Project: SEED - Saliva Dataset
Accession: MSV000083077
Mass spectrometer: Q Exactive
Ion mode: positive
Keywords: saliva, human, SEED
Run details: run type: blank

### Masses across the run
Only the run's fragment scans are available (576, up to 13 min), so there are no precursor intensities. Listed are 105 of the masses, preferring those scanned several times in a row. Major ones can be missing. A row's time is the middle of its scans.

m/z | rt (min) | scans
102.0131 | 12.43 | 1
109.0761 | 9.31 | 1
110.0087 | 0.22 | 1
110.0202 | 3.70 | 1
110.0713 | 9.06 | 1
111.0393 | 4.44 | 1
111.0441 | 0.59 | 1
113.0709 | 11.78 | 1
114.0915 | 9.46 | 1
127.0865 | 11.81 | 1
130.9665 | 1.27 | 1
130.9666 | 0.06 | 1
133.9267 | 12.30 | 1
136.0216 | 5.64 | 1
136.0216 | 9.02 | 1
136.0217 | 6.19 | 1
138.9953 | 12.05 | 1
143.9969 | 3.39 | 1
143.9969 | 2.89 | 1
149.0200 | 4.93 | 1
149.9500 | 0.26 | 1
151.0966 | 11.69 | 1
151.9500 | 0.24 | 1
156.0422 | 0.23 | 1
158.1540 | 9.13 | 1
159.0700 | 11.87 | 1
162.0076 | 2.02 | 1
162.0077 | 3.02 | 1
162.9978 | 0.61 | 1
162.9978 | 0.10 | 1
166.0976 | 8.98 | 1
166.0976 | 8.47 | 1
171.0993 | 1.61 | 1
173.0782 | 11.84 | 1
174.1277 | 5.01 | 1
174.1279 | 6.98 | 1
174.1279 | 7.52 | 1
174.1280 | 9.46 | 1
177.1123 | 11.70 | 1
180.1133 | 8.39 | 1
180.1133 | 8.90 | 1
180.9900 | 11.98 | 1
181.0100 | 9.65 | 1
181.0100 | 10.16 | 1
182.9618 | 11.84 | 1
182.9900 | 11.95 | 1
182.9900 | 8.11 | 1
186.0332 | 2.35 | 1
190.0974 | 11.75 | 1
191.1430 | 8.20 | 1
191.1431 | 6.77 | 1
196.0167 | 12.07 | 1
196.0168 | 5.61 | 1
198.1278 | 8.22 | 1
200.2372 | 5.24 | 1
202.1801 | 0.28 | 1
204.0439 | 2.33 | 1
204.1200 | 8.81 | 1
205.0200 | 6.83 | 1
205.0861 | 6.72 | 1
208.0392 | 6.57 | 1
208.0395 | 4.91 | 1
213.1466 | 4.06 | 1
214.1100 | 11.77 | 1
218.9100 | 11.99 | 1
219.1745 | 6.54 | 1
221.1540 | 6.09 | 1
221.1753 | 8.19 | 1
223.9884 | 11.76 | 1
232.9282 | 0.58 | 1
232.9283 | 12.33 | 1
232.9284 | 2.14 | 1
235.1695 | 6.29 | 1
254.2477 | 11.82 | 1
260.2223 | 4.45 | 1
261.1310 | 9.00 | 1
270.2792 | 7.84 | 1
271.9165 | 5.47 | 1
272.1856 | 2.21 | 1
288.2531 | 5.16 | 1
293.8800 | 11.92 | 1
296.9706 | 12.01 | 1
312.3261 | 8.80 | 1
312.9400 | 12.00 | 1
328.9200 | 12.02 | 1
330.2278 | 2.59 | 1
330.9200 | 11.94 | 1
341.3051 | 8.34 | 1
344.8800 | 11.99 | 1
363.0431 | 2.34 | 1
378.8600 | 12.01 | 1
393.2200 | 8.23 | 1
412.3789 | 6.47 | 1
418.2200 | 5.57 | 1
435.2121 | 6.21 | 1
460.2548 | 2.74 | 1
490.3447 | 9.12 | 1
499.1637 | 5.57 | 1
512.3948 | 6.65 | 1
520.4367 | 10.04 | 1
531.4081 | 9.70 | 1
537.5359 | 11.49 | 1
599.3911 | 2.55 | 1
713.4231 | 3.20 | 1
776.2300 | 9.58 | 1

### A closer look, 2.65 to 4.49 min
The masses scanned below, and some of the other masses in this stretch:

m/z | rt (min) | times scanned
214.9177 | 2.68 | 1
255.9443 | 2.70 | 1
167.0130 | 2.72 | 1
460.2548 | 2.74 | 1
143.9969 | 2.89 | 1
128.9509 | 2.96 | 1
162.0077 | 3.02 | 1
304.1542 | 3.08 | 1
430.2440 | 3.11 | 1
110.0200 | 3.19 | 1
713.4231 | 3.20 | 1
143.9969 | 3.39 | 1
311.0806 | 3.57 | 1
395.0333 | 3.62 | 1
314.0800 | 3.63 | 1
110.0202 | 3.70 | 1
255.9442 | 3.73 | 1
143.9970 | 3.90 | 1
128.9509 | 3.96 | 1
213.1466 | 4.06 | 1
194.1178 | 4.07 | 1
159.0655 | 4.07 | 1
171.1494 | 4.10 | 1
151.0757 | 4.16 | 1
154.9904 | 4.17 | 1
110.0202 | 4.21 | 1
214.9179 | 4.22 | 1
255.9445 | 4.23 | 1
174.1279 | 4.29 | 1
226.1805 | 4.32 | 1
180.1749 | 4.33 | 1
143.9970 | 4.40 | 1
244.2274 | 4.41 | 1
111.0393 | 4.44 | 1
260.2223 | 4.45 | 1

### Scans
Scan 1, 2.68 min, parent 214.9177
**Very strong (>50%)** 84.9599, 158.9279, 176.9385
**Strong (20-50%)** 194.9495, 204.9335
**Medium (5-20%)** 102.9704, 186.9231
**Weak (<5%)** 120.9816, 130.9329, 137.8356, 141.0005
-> Reads as inorganic or metal-containing ion.

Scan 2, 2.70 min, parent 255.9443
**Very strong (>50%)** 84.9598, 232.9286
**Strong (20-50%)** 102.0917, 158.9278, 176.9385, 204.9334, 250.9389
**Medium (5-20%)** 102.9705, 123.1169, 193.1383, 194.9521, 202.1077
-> Reads as inorganic or metal-containing ion.

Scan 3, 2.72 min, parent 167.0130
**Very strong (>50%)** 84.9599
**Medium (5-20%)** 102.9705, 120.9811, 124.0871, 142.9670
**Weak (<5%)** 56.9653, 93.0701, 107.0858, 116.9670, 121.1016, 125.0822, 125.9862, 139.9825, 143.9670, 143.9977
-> Probably not a sample metabolite as such: calcium adduct ion, CaC5H7N2O2+.

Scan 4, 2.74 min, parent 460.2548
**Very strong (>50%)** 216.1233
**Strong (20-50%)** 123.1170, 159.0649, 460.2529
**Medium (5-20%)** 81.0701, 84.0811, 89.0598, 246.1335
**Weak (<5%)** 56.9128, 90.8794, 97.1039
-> Best ion formula, uncertain: C22H38NO9+.
Annotated peaks: m/z 460.2529 precursor; m/z 246.1335 C11H20NO5+; m/z 216.1233 C10H18NO4+; m/z 159.0649 C7H11O4+; m/z 123.1170 C9H15+; m/z 89.0598 C4H9O2+; m/z 84.0811 C5H10N+; m/z 81.0701 C6H9+

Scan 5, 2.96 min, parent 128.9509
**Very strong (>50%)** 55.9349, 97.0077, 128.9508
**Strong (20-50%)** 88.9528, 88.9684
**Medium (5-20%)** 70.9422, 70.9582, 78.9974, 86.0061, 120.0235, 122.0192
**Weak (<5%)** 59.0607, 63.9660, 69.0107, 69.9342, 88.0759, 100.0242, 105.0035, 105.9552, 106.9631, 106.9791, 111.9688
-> Reads as inorganic or metal-containing ion.

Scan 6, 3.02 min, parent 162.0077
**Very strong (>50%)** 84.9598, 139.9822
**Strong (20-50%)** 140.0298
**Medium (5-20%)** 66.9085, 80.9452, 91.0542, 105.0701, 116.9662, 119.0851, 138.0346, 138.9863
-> Reads as inorganic or metal-containing ion.

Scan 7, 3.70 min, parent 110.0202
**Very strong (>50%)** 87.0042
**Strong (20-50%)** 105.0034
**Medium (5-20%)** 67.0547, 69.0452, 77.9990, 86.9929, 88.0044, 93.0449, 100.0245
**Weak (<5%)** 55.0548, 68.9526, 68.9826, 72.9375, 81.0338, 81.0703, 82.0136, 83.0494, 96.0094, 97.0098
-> Reads as inorganic or metal-containing ion. This scan alone may not settle the call.

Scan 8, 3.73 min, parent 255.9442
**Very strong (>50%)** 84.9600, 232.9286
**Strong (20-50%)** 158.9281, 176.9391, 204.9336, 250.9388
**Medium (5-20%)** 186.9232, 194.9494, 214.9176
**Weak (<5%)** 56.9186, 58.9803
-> Reads as inorganic or metal-containing ion.

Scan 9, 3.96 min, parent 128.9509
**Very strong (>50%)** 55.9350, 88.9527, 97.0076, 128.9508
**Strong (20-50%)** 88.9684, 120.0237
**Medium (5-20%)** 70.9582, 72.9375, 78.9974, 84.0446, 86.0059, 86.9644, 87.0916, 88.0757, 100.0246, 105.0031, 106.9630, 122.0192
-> Reads as inorganic or metal-containing ion.

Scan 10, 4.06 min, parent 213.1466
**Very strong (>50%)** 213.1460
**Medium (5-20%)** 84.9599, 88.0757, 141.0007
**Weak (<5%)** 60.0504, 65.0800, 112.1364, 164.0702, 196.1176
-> Best ion formula, uncertain: C10H22NaO3+. This ion alone may not settle the call.

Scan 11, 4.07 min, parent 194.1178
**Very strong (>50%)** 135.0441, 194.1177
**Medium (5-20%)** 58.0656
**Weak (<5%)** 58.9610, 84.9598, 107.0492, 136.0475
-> [M]+ of C11H16NO2; best candidate, uncertain: (4-carboxyphenyl)methyl-trimethylazanium, C[N+](C)(C)Cc1ccc(C(=O)O)cc1.
Chance of each structure for C11H16NO2 [M]+: (4-carboxyphenyl)methyl-trimethylazanium, C[N+](C)(C)Cc1ccc(C(=O)O)cc1, p=0.58; (3-carboxyphenyl)methyl-trimethylazanium, C[N+](C)(C)Cc1cccc(C(=O)O)c1, p=0.06; something else, p=0.36
Annotated peaks: m/z 194.1177 precursor; m/z 135.0441 C8H7O2+ loss of C3H9N; m/z 107.0492 C7H7O+ loss of C4H9NO; m/z 58.0656 C3H8N+ loss of C8H8O2

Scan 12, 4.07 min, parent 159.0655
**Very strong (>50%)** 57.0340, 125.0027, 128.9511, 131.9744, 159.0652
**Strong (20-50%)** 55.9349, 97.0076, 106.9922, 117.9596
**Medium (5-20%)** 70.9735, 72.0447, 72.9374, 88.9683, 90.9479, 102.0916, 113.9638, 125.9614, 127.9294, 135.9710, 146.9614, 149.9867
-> Composition C7H11O4+; not identified further. This scan alone may not settle the call.

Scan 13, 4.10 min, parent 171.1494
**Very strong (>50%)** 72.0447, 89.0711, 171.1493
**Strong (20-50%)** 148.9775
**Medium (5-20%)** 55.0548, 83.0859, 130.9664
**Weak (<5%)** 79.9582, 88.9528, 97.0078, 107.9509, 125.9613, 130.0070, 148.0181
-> Likely formula C9H18N2O ([M+H]+, ion C9H19N2O+).
Chance of each structure for C9H18N2O [M+H]+: 3-Cyclohexyl-1,1-dimethylurea, CN(C)C(=O)NC1CCCCC1, p=0.49; something else, p=0.51
Annotated peaks: m/z 171.1493 precursor; m/z 89.0711 C3H9N2O+ loss of C6H10; m/z 83.0859 C6H11+ loss of C3H8N2O; m/z 72.0447 C3H6NO+ loss of C6H13N; m/z 55.0548 C4H7+ loss of C5H12N2O

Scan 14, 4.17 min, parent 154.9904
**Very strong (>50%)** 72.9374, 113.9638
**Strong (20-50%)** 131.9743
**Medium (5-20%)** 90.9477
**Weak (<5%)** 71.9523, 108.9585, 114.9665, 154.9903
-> Reads as inorganic or metal-containing ion.

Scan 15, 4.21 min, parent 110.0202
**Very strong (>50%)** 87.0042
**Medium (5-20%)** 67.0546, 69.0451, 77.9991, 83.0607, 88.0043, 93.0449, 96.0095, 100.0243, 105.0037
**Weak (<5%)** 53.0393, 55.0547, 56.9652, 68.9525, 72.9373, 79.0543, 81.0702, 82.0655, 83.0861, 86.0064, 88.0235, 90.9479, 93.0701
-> Reads as inorganic or metal-containing ion. This scan alone may not settle the call.

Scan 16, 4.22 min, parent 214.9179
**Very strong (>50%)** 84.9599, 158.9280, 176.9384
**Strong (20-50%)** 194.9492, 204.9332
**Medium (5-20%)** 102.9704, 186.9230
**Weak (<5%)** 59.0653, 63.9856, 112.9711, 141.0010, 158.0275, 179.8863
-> Reads as inorganic or metal-containing ion.

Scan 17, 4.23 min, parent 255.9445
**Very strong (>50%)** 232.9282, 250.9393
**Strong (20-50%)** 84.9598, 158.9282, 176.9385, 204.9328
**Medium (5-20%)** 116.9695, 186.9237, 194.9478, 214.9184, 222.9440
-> Reads as inorganic or metal-containing ion.

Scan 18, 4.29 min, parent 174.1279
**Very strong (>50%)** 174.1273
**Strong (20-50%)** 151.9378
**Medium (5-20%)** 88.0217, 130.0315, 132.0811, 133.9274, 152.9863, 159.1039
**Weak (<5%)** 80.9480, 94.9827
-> Best ion formula, uncertain: C12H16N+.

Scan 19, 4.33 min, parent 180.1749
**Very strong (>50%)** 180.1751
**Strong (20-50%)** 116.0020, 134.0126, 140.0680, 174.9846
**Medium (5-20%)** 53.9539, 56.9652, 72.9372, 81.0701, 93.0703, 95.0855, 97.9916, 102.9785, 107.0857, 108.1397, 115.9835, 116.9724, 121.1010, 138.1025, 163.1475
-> Composition C12H22N+; not identified further. Possibly formed in the source. Some main peaks are unassigned, so the spectrum may be mixed.

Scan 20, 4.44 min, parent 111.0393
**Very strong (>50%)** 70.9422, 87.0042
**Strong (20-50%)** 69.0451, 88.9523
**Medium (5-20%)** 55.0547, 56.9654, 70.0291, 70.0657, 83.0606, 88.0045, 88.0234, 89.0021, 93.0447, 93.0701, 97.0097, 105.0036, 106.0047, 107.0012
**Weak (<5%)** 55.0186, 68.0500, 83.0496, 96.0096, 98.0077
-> No confident match or formula.

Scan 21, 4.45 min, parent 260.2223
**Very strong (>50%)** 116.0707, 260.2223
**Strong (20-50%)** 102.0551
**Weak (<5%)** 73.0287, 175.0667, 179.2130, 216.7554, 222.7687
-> Likely formula C14H29NO3 ([M+H]+, ion C14H30NO3+).
Annotated peaks: m/z 260.2223 precursor; m/z 116.0707 C5H10NO2+ loss of C9H20O; m/z 102.0551 C4H8NO2+ loss of C10H22O

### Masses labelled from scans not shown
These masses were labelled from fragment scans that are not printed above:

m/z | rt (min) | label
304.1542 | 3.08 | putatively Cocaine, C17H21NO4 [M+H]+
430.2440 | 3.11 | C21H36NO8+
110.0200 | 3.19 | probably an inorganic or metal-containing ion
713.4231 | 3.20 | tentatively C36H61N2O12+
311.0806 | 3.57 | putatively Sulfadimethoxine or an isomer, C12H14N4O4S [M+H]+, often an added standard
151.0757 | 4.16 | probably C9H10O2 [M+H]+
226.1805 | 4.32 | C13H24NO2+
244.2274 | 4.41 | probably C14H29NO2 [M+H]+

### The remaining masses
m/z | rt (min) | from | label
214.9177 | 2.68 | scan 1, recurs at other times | probably an inorganic or metal-containing ion (perhaps background, or a peak's tail)
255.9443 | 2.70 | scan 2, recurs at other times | probably an inorganic or metal-containing ion (perhaps background, or a peak's tail)
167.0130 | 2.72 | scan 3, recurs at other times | probably a calcium adduct ion (perhaps background, or a peak's tail)
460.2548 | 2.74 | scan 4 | tentatively C22H38NO9+
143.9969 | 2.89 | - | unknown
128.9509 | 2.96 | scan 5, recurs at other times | probably an inorganic or metal-containing ion (perhaps background, or a peak's tail)
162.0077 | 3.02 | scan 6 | probably an inorganic or metal-containing ion
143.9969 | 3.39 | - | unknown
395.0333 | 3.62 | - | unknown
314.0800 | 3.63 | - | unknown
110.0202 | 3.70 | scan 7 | probably an inorganic or metal-containing ion
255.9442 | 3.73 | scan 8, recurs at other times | probably an inorganic or metal-containing ion (perhaps background, or a peak's tail)
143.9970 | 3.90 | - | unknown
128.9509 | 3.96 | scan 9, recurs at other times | probably an inorganic or metal-containing ion (perhaps background, or a peak's tail)
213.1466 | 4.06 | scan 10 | tentatively C10H22NaO3+
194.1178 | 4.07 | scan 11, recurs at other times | tentatively (4-carboxyphenyl)methyl-trimethylazanium, C11H16NO2 [M]+, usually a lab contaminant (perhaps background, or a peak's tail)
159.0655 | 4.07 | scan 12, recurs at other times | probably C7H11O4+ (perhaps background, or a peak's tail)
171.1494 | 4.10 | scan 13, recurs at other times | probably C9H18N2O [M+H]+ (perhaps background, or a peak's tail)
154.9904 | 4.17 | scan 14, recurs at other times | probably an inorganic or metal-containing ion (perhaps background, or a peak's tail)
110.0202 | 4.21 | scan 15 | probably an inorganic or metal-containing ion
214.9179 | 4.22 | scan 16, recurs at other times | probably an inorganic or metal-containing ion (perhaps background, or a peak's tail)
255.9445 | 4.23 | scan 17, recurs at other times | probably an inorganic or metal-containing ion (perhaps background, or a peak's tail)
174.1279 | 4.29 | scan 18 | tentatively C12H16N+
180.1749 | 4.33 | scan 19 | probably C12H22N+ (the spectrum may be mixed)
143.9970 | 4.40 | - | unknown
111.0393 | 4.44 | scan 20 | unknown
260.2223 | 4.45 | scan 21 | probably C14H29NO3 [M+H]+